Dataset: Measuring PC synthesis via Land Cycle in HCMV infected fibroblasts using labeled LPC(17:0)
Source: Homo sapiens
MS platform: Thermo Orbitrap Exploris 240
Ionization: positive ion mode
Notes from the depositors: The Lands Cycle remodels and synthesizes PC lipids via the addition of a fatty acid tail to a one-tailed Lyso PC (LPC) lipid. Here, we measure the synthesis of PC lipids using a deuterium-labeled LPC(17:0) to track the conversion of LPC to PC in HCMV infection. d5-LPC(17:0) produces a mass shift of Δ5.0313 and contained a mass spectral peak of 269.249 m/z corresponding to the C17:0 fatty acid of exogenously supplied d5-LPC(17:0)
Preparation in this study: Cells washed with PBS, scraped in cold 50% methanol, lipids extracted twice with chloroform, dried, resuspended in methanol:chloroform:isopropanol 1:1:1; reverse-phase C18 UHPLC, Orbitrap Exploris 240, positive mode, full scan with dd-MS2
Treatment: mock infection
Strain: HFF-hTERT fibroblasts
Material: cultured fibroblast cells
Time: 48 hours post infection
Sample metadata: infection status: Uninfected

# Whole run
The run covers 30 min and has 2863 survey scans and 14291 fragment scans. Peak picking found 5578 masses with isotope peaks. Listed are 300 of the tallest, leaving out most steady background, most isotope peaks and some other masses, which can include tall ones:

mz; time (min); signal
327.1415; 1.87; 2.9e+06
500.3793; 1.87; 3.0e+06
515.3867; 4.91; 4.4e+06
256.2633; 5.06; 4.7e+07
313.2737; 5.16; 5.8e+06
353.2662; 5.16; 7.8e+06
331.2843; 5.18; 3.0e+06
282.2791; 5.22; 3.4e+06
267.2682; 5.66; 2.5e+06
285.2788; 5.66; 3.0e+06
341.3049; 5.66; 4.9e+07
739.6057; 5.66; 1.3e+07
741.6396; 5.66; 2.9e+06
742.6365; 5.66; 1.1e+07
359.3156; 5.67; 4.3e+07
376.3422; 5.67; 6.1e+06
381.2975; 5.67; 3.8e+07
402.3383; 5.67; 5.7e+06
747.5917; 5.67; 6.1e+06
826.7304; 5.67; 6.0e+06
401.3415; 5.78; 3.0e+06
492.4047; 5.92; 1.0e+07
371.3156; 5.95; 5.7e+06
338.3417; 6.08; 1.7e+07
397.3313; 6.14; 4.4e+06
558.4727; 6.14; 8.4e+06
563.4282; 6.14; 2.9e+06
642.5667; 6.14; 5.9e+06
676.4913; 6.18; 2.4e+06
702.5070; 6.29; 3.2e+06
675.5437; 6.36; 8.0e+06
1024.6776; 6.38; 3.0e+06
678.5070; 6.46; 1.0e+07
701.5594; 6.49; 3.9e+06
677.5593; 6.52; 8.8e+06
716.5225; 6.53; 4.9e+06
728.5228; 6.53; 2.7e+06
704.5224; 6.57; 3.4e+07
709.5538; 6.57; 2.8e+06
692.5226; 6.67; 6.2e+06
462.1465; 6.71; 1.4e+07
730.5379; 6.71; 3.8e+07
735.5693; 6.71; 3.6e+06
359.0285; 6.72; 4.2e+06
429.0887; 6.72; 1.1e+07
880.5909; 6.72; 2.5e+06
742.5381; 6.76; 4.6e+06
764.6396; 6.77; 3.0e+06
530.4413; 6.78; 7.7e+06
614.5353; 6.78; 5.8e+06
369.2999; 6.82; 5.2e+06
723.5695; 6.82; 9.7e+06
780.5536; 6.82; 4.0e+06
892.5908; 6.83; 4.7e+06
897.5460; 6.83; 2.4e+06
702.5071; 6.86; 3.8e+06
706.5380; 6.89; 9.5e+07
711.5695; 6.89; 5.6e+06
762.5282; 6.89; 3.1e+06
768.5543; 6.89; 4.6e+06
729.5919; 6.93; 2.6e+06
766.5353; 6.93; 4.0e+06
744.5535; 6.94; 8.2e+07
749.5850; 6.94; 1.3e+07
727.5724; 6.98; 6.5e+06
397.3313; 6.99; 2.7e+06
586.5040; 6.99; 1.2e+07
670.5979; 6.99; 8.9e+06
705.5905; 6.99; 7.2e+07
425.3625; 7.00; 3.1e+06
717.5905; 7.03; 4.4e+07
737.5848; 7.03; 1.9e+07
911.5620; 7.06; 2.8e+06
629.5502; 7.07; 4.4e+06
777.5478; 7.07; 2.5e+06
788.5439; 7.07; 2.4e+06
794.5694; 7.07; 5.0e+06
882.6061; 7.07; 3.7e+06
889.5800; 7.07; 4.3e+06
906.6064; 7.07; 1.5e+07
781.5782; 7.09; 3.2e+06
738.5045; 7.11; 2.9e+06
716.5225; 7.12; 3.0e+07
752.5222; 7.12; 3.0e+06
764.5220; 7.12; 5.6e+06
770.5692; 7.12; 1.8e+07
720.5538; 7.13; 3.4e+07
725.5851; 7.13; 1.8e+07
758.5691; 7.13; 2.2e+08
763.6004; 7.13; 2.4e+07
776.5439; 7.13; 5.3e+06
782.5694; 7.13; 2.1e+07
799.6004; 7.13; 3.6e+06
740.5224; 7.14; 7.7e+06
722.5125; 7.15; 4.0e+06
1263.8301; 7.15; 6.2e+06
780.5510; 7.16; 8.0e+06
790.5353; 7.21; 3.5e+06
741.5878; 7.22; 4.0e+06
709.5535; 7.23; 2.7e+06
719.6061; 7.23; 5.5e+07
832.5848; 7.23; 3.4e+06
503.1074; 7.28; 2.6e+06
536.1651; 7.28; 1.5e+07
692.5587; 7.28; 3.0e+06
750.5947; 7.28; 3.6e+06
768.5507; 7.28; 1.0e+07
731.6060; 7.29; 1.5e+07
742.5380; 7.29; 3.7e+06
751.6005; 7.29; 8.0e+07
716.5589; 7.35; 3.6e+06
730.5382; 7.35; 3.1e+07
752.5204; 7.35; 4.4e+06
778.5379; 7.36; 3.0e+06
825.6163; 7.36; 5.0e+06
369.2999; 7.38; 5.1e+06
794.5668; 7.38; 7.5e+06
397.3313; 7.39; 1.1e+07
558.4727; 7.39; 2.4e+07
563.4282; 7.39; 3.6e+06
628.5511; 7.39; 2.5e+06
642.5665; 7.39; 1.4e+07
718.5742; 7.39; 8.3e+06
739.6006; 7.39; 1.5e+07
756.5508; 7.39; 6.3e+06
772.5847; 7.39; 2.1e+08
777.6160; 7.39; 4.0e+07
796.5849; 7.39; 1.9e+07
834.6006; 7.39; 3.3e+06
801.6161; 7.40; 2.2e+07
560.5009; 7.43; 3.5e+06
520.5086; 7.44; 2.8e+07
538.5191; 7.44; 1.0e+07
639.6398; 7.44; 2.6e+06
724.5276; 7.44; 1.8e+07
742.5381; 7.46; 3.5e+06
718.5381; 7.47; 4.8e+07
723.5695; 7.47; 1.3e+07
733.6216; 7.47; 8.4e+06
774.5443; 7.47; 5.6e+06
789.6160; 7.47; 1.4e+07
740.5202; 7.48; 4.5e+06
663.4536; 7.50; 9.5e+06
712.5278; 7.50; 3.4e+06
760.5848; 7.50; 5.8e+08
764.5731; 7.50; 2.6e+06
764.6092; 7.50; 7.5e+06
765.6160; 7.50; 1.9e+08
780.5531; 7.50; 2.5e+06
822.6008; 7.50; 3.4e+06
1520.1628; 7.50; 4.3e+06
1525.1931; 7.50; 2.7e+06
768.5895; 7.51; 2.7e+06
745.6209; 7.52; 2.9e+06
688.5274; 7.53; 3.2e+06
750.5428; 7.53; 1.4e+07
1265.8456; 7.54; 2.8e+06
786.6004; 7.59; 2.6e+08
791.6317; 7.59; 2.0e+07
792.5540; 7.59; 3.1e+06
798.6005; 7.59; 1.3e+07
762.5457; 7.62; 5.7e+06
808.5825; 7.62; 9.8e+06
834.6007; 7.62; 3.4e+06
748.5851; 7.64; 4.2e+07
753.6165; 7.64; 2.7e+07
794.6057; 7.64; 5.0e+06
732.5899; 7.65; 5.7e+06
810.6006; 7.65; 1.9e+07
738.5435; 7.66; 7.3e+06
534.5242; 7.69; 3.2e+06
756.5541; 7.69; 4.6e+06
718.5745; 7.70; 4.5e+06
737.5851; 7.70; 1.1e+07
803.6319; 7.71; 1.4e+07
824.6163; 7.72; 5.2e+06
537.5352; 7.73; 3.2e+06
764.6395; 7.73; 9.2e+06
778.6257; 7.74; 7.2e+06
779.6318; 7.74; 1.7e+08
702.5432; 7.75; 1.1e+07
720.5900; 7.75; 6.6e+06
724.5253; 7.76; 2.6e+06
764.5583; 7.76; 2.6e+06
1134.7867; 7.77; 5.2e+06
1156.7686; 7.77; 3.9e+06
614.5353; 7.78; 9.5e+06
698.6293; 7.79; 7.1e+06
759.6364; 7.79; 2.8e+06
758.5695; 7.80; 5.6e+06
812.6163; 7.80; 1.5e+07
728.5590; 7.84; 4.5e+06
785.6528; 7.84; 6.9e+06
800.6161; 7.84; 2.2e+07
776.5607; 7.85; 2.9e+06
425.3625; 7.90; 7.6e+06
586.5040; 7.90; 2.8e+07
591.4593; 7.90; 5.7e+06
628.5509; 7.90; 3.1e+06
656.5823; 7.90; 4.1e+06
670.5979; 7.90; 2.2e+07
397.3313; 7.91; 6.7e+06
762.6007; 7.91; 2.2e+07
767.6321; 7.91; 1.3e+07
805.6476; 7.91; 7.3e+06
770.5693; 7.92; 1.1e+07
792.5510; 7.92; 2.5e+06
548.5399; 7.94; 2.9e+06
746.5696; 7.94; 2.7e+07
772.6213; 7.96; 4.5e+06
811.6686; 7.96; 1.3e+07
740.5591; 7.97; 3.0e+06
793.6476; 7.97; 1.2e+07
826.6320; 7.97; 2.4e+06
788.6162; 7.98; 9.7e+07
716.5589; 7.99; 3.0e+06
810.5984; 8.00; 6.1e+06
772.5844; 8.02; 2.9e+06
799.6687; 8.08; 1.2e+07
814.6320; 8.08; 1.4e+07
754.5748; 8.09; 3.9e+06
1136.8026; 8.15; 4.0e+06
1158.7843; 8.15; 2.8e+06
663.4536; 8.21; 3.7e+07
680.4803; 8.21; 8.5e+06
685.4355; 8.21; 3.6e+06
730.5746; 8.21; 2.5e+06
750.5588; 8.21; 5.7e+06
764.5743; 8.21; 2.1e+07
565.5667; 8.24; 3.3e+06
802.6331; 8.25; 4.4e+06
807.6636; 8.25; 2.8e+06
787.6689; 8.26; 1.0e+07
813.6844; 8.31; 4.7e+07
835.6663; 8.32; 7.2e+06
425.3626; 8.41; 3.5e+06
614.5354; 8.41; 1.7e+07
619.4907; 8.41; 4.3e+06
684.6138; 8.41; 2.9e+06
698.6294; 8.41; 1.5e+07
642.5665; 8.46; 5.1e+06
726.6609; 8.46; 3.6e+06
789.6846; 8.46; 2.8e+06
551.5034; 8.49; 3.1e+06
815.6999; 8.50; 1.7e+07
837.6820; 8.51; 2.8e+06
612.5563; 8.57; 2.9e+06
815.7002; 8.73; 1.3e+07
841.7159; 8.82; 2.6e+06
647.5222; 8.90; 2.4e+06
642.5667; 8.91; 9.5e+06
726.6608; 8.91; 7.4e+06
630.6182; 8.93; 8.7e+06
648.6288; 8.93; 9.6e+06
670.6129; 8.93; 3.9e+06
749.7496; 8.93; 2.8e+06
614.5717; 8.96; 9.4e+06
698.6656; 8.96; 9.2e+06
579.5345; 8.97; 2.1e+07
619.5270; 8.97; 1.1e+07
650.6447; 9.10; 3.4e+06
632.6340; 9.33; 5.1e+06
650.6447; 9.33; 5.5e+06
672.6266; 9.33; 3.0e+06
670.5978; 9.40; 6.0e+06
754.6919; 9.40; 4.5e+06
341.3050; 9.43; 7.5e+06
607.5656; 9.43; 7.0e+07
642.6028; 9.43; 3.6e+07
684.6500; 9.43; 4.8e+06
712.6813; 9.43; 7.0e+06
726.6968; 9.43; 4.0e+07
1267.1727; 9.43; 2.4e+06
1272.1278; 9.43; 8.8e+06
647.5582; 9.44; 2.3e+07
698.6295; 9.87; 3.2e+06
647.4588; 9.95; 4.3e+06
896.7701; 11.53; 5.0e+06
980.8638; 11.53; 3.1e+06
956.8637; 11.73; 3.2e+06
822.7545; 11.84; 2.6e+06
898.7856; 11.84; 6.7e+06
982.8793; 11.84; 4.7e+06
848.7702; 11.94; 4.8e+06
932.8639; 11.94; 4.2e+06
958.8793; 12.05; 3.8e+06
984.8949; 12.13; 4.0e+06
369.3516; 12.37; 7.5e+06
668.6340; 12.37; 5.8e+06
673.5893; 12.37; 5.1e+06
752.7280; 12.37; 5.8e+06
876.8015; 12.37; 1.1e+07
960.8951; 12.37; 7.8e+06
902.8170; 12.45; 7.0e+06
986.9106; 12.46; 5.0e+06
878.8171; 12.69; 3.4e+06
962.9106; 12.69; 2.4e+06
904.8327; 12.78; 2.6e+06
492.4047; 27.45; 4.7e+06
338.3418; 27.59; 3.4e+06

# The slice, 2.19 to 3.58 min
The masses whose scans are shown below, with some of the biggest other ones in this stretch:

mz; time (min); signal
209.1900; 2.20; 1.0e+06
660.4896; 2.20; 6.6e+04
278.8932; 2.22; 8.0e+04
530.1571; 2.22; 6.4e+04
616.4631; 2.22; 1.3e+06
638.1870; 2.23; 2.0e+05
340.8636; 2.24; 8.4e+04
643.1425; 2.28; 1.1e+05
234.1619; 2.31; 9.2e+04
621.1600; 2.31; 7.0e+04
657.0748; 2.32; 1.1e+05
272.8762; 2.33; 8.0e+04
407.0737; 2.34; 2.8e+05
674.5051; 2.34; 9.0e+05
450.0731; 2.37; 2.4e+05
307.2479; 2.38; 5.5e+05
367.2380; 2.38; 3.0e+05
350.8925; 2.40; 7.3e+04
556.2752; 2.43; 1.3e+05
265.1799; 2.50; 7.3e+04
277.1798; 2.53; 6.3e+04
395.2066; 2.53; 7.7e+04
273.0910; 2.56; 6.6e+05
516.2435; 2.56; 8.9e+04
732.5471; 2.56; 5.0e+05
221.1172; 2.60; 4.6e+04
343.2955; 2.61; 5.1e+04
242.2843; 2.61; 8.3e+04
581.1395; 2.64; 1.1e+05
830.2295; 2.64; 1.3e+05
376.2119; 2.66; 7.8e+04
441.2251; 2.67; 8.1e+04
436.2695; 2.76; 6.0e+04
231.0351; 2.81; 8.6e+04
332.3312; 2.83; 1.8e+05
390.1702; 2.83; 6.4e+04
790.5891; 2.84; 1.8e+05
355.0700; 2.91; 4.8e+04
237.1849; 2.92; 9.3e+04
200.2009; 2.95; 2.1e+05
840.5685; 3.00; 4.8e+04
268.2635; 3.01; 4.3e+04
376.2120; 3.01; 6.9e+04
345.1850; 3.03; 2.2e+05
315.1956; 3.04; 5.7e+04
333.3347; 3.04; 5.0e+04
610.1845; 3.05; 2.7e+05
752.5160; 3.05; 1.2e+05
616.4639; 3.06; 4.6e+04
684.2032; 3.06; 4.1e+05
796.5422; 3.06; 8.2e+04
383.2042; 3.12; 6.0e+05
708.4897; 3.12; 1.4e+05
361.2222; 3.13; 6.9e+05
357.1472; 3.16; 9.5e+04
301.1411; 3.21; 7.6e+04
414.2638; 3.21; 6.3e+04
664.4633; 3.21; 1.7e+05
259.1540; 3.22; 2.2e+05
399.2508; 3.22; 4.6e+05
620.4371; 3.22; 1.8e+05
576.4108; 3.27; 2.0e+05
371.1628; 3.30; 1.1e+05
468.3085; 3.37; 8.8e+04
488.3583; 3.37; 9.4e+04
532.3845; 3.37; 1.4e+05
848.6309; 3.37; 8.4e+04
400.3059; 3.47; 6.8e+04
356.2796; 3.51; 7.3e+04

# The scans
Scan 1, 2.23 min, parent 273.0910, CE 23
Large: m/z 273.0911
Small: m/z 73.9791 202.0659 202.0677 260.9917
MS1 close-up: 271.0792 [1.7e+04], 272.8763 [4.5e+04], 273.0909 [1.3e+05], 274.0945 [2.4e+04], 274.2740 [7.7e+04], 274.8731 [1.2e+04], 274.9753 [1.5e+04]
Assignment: Ion formula probably C19H13O2+. A better scan would help confirm this.

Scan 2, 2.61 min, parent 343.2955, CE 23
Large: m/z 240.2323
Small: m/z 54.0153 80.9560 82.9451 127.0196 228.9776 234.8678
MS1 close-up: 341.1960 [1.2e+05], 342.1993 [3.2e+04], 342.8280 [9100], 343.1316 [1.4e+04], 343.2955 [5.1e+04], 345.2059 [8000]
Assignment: Ion formula C19H39N2O3+; adduct and structure open.

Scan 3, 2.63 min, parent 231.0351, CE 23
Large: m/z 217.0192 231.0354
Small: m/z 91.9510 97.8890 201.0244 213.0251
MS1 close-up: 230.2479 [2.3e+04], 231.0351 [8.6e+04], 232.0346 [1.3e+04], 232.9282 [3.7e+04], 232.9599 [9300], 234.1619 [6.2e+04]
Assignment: Neutral losses: H2O to 213.0251, CH2O to 201.0244. Formula candidates: C9H12ClN2OS+, score 0.52. Top candidate: [M+H]+ of C9H11ClN2OS. Assuming C9H12ClN2OS+: fragment formulas: 217.0192 C8H10ClN2OS+, 213.0251 C9H10ClN2S+, 201.0244 C8H10ClN2S+.

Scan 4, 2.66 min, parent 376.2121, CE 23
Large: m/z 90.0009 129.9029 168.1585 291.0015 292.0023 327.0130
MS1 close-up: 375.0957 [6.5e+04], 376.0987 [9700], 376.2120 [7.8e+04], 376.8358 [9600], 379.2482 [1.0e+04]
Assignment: Ion formula probably C21H30NO5+. Another ion of the same compound would help confirm this. Some main peaks are unassigned, so the spectrum may be mixed.

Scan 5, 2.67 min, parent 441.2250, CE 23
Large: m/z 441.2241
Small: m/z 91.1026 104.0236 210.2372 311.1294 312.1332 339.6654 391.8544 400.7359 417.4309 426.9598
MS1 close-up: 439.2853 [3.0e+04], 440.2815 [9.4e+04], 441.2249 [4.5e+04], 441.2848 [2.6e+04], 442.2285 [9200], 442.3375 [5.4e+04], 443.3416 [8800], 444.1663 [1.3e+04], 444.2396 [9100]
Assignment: Ion formula probably C24H34NaO6+. A better scan would help confirm this.

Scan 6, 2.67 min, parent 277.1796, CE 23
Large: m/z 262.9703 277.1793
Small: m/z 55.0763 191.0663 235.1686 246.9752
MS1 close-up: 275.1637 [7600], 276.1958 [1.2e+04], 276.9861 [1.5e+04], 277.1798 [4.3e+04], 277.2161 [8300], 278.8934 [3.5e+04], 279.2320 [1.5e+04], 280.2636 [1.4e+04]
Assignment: Ion formula C17H25O3+; adduct and structure open. A better scan would help confirm this.

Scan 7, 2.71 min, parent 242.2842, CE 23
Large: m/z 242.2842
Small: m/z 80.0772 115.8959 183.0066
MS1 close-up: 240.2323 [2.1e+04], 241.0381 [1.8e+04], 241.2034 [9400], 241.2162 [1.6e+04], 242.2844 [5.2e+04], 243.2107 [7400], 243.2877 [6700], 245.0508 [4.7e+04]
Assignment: Ion formula probably C16H36N+.

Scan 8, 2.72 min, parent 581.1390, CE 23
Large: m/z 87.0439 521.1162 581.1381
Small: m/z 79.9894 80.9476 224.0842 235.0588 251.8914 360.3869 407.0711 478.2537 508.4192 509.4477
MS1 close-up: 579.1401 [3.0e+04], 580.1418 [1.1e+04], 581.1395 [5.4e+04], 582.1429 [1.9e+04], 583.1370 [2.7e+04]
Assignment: [M+H]+ of C23H25ClN6O10, probably COc1cc(N=Nc2c(Cl)cc([N+](=O)[O-])cc2[N+](=O)[O-])c(NC(C)=O)cc1N(CCOC(C)=O)CCOC(C)=O.
Peak formulas, by exact mass:
  581.1381 = C23H26ClN6O10+ (precursor)
  235.0588 = C7H12ClN4O3+
  224.0842 = C12H15ClNO+
  87.0439 = C4H7O2+ (piece *CCOC(C)=O)
  79.9894 = CH3ClNO+
Structure candidates for C23H25ClN6O10 [M+H]+, most likely first:
  COc1cc(N=Nc2c(Cl)cc([N+](=O)[O-])cc2[N+](=O)[O-])c(NC(C)=O)cc1N(CCOC(C)=O)CCOC(C)=O, p=70%
  none of these, p=30%

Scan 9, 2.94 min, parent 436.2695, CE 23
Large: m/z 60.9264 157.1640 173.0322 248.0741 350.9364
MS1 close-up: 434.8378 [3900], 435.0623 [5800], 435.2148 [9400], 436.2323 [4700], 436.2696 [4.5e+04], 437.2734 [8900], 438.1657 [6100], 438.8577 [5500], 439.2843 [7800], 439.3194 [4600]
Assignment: Ion formula probably C24H38NO6+. Another ion of the same compound would help confirm this. Some main peaks are unassigned, so the spectrum may be mixed.

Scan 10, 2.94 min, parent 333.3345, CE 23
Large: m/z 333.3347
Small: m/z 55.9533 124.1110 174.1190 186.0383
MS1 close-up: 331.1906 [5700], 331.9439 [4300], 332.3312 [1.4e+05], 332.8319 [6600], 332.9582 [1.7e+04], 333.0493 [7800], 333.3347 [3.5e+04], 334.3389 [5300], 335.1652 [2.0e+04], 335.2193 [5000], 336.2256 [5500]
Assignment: Ion formula C23H42N+; adduct and structure open. What was isolated is the M+1 isotope of that ion.

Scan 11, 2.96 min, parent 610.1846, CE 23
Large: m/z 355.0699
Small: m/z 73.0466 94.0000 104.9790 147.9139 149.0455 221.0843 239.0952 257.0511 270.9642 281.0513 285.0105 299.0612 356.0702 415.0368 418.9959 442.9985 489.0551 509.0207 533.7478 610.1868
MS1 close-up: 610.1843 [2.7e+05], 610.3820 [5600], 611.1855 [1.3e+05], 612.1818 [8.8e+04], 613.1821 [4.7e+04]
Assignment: Likely siloxane background ion.

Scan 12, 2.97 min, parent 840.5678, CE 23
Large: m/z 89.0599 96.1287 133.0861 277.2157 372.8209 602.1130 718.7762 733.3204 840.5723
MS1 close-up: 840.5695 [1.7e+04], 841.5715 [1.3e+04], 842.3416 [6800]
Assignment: Ion formula probably C42H82NO15+. A better scan would help confirm this.

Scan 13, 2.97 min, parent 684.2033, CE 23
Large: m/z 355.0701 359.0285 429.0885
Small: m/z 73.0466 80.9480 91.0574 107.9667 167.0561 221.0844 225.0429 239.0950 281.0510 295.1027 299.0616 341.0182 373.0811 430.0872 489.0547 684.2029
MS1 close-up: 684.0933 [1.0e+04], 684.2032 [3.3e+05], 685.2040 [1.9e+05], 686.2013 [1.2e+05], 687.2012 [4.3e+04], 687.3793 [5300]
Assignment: Likely siloxane background ion.

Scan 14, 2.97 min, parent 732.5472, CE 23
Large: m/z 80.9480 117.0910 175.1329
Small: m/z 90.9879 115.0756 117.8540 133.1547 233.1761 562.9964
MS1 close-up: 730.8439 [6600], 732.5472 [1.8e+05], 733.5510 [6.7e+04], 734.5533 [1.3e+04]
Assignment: [M+NH4]+ of C36H74O13, probably PPG (12), CC(O)COC(C)COC(C)COC(C)COC(C)COC(C)COC(C)COC(C)COC(C)COC(C)COC(C)COC(C)CO.
Peak formulas, by exact mass:
  175.1329 = C9H19O3+
  117.0910 = C6H13O2+
  115.0756 = C6H11O2+
Structure candidates for C36H74O13 [M+NH4]+, most likely first:
  PPG (12), CC(O)COC(C)COC(C)COC(C)COC(C)COC(C)COC(C)COC(C)COC(C)COC(C)COC(C)COC(C)CO, p=86%
  none of these, p=14%

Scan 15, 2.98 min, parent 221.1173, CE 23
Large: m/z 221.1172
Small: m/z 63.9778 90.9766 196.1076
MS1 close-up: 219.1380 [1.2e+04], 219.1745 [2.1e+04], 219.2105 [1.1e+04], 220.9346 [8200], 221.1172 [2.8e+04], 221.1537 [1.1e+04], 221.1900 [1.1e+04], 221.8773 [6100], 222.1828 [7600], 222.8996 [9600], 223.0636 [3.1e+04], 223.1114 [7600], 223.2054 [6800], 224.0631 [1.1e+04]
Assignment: Ion formula probably C13H17O3+. A better scan would help confirm this. The spectrum may be mixed.

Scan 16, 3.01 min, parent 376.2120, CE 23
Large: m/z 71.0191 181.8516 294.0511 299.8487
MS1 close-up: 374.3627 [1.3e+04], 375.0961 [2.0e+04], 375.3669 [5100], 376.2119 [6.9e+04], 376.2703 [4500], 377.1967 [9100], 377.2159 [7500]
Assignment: Ion formula probably C21H30NO5+. Another ion of the same compound would help confirm this. Some main peaks are unassigned, so the spectrum may be mixed.

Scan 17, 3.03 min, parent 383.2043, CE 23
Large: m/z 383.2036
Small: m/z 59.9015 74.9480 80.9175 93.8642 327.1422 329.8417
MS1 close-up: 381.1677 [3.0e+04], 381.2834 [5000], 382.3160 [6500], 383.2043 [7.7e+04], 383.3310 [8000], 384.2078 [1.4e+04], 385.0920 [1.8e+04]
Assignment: Ion formula C18H32NaO7+; adduct and structure open. A better scan would help confirm this.

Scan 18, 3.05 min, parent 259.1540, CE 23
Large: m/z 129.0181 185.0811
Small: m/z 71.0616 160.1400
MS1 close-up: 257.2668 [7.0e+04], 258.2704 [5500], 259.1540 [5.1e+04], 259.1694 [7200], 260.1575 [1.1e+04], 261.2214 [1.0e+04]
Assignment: Likely formula C13H22O5 ([M+H]+, ion C13H23O5+). A better scan would help confirm this.
Peak formulas, by exact mass:
  185.0811 = C9H13O4+ loss of C4H10O
  129.0181 = C5H5O4+
Structure candidates for C13H22O5 [M+H]+, most likely first:
  dibutyl 3-oxopentanedioate, CCCCOC(=O)CC(=O)CC(=O)OCCCC, p=7%
  dibutyl 2-acetylpropanedioate, CCCCOC(=O)C(C(C)=O)C(=O)OCCCC, p=4%
  none of these, p=89%

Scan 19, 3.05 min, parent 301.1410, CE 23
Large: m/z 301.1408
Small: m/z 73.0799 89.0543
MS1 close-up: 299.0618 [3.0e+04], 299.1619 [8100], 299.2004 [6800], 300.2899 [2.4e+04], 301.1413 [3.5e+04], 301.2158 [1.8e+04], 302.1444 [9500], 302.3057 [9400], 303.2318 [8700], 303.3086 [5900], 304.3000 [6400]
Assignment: Ion formula probably C16H22NaO4+. A better scan would help confirm this.

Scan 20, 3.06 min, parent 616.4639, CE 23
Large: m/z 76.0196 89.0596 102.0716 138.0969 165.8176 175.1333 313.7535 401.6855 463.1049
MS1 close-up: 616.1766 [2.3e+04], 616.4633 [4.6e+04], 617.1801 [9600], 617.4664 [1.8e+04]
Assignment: Ion formula C30H66NO11+; adduct and structure open. A better scan would help confirm this.

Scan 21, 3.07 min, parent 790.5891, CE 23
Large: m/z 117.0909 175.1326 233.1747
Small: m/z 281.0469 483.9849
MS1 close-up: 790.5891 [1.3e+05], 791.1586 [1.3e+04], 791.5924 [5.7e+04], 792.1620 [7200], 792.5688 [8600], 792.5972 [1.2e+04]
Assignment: Likely formula C39H80O14 ([M+NH4]+, ion C39H84NO14+). Class: Organooxygen compounds.
Peak formulas, by exact mass:
  233.1747 = C12H25O4+
  175.1326 = C9H19O3+
  117.0909 = C6H13O2+
Structure candidates for C39H80O14 [M+NH4]+, most likely first:
  CC(O)COC(C)COC(C)COC(C)COC(C)COC(C)COC(C)COC(C)COC(C)COC(C)COC(C)COC(C)COC(C)CO, p=49%
  none of these, p=51%

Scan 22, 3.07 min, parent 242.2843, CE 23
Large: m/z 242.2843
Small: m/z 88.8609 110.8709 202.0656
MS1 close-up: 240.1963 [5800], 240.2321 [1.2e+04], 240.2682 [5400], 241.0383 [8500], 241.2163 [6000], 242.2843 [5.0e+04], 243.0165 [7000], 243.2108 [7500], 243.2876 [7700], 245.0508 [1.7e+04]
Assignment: Ion formula probably C16H36N+.

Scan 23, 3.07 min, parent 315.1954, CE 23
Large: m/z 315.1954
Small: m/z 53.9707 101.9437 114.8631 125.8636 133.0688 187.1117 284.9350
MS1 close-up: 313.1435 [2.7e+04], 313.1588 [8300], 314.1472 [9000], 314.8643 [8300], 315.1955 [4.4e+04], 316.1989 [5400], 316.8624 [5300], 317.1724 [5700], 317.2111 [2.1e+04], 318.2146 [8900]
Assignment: Ion formula C20H27O3+; adduct and structure open. A better scan would help confirm this.

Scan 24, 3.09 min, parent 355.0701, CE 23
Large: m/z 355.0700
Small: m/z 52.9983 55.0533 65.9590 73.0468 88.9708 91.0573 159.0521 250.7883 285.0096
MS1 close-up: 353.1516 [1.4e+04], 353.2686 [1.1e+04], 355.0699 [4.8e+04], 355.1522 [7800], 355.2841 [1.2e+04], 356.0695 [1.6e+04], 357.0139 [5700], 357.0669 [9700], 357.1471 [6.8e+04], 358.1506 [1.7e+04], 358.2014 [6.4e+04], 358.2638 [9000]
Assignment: Likely siloxane background ion.

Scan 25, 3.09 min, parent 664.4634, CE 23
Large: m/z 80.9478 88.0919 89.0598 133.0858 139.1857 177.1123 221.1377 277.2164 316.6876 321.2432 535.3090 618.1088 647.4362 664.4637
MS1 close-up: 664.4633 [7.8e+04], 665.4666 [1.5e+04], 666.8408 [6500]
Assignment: Tentatively Oxtoxynol-10, CC(C)(C)CC(C)(C)c1ccc(OCCOCCOCCOCCOCCOCCOCCOCCOCCOCCO)cc1 (C34H62O11, [M+NH4]+).
Peak formulas, by exact mass:
  664.4637 = C34H66NO11+ (precursor)
  647.4362 = C34H63O11+ loss of NH3
  321.2432 = C20H33O3+
  277.2164 = C18H29O2+
  221.1377 = C10H21O5+
  177.1123 = C8H17O4+
  133.0858 = C6H13O3+
  89.0598 = C4H9O2+
Structure candidates for C34H62O11 [M+NH4]+, most likely first:
  Oxtoxynol-10, CC(C)(C)CC(C)(C)c1ccc(OCCOCCOCCOCCOCCOCCOCCOCCOCCOCCO)cc1, p=57%
  CCCCCCCCc1ccc(OCCOCCOCCOCCOCCOCCOCCOCCOCCOCCO)cc1, p=6%
  CCCCCC(C)(C)c1ccc(OCCOCCOCCOCCOCCOCCOCCOCCOCCOCCO)cc1, p=4%
  CC(C)(C)c1ccc(OCCOCCOCCOCCOCCOCCOCCOCCOCCOCCO)c(C(C)(C)C)c1, p=3%
  none of these, p=30%

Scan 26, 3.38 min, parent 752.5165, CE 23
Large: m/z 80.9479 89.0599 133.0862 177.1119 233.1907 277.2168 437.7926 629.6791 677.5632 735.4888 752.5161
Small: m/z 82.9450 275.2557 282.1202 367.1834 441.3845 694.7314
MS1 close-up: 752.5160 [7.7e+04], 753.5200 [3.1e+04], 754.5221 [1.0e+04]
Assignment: Ion formula C38H74NO13+; adduct and structure open.
Peak formulas, by exact mass:
  752.5161 = C38H74NO13+ (precursor)
  735.4888 = C38H71O13+ loss of NH3
  277.2168 = C18H29O2+
  233.1907 = C16H25O+
  177.1119 = C8H17O4+
  133.0862 = C6H13O3+
  89.0599 = C4H9O2+

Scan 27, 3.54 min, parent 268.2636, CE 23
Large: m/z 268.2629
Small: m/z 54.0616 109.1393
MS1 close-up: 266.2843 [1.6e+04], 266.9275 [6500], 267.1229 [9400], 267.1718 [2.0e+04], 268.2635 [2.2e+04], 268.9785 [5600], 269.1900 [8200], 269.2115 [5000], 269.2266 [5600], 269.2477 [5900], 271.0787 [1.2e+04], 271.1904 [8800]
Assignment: Ion formula probably C17H34NO+. May be an in-source fragment.

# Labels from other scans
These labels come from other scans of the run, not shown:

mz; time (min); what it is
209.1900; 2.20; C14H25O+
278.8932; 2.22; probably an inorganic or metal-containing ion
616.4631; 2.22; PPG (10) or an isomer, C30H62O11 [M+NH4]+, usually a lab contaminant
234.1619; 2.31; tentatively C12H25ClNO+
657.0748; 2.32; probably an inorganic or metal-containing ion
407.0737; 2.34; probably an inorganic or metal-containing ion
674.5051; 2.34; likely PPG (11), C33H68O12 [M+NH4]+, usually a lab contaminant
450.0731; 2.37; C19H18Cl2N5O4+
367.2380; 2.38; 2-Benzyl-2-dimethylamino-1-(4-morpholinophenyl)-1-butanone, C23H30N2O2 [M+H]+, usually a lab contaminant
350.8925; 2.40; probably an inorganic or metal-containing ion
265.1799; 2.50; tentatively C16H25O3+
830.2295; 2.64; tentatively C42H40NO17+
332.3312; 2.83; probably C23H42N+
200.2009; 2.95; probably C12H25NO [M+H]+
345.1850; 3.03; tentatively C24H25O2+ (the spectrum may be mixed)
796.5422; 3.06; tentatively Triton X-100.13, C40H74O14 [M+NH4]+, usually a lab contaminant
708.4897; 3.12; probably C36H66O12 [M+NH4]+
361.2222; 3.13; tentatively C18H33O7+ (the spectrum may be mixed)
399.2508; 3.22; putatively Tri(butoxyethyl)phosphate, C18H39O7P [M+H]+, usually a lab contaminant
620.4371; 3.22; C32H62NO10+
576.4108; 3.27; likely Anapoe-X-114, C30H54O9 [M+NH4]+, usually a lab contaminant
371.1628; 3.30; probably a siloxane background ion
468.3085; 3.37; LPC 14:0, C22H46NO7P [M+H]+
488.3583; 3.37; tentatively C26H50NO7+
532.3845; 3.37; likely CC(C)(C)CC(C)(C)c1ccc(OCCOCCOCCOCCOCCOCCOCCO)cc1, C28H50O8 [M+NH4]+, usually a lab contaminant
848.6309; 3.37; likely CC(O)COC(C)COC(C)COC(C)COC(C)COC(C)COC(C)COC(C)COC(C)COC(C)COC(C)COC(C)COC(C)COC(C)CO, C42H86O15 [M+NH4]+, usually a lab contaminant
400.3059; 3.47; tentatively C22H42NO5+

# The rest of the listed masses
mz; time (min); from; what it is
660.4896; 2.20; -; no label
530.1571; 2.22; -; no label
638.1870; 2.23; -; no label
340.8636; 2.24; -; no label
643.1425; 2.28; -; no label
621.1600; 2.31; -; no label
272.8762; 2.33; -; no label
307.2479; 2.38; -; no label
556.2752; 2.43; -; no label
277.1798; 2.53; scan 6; probably C17H25O3+
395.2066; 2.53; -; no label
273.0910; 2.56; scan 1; tentatively C19H13O2+
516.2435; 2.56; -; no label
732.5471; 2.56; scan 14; likely PPG (12), C36H74O13 [M+NH4]+, usually a lab contaminant
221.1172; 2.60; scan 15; tentatively C13H17O3+ (the spectrum may be mixed)
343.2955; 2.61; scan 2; probably C19H39N2O3+
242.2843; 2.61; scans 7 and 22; tentatively C16H36N+
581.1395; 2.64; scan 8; likely COc1cc(N=Nc2c(Cl)cc([N+](=O)[O-])cc2[N+](=O)[O-])c(NC(C)=O)cc1N(CCOC(C)=O)CCOC(C)=O, C23H25ClN6O10 [M+H]+
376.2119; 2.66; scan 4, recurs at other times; tentatively C21H30NO5+ (the spectrum may be mixed) (perhaps background, or a peak's tail)
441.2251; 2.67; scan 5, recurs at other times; tentatively C24H34NaO6+ (perhaps background, or a peak's tail)
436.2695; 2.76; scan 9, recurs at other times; tentatively C24H38NO6+ (the spectrum may be mixed) (perhaps background, or a peak's tail)
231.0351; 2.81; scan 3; no label
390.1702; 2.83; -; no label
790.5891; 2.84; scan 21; probably C39H80O14 [M+NH4]+
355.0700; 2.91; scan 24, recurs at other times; probably a siloxane background ion (perhaps background, or a peak's tail)
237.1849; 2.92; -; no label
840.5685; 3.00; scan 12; tentatively C42H82NO15+
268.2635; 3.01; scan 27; tentatively C17H34NO+
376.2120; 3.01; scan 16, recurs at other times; tentatively C21H30NO5+ (the spectrum may be mixed) (perhaps background, or a peak's tail)
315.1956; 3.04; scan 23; probably C20H27O3+
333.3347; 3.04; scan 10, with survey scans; probably an isotope peak of 332.3312
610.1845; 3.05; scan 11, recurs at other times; probably a siloxane background ion (perhaps background, or a peak's tail)
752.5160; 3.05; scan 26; C38H74NO13+
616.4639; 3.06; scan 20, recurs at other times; probably C30H66NO11+ (perhaps background, or a peak's tail)
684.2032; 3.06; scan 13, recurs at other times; probably a siloxane background ion (perhaps background, or a peak's tail)
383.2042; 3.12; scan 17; probably C18H32NaO7+
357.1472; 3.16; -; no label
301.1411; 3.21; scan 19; tentatively C16H22NaO4+
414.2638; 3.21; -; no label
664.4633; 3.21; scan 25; tentatively Oxtoxynol-10, C34H62O11 [M+NH4]+, usually a lab contaminant
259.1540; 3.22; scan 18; probably C13H22O5 [M+H]+
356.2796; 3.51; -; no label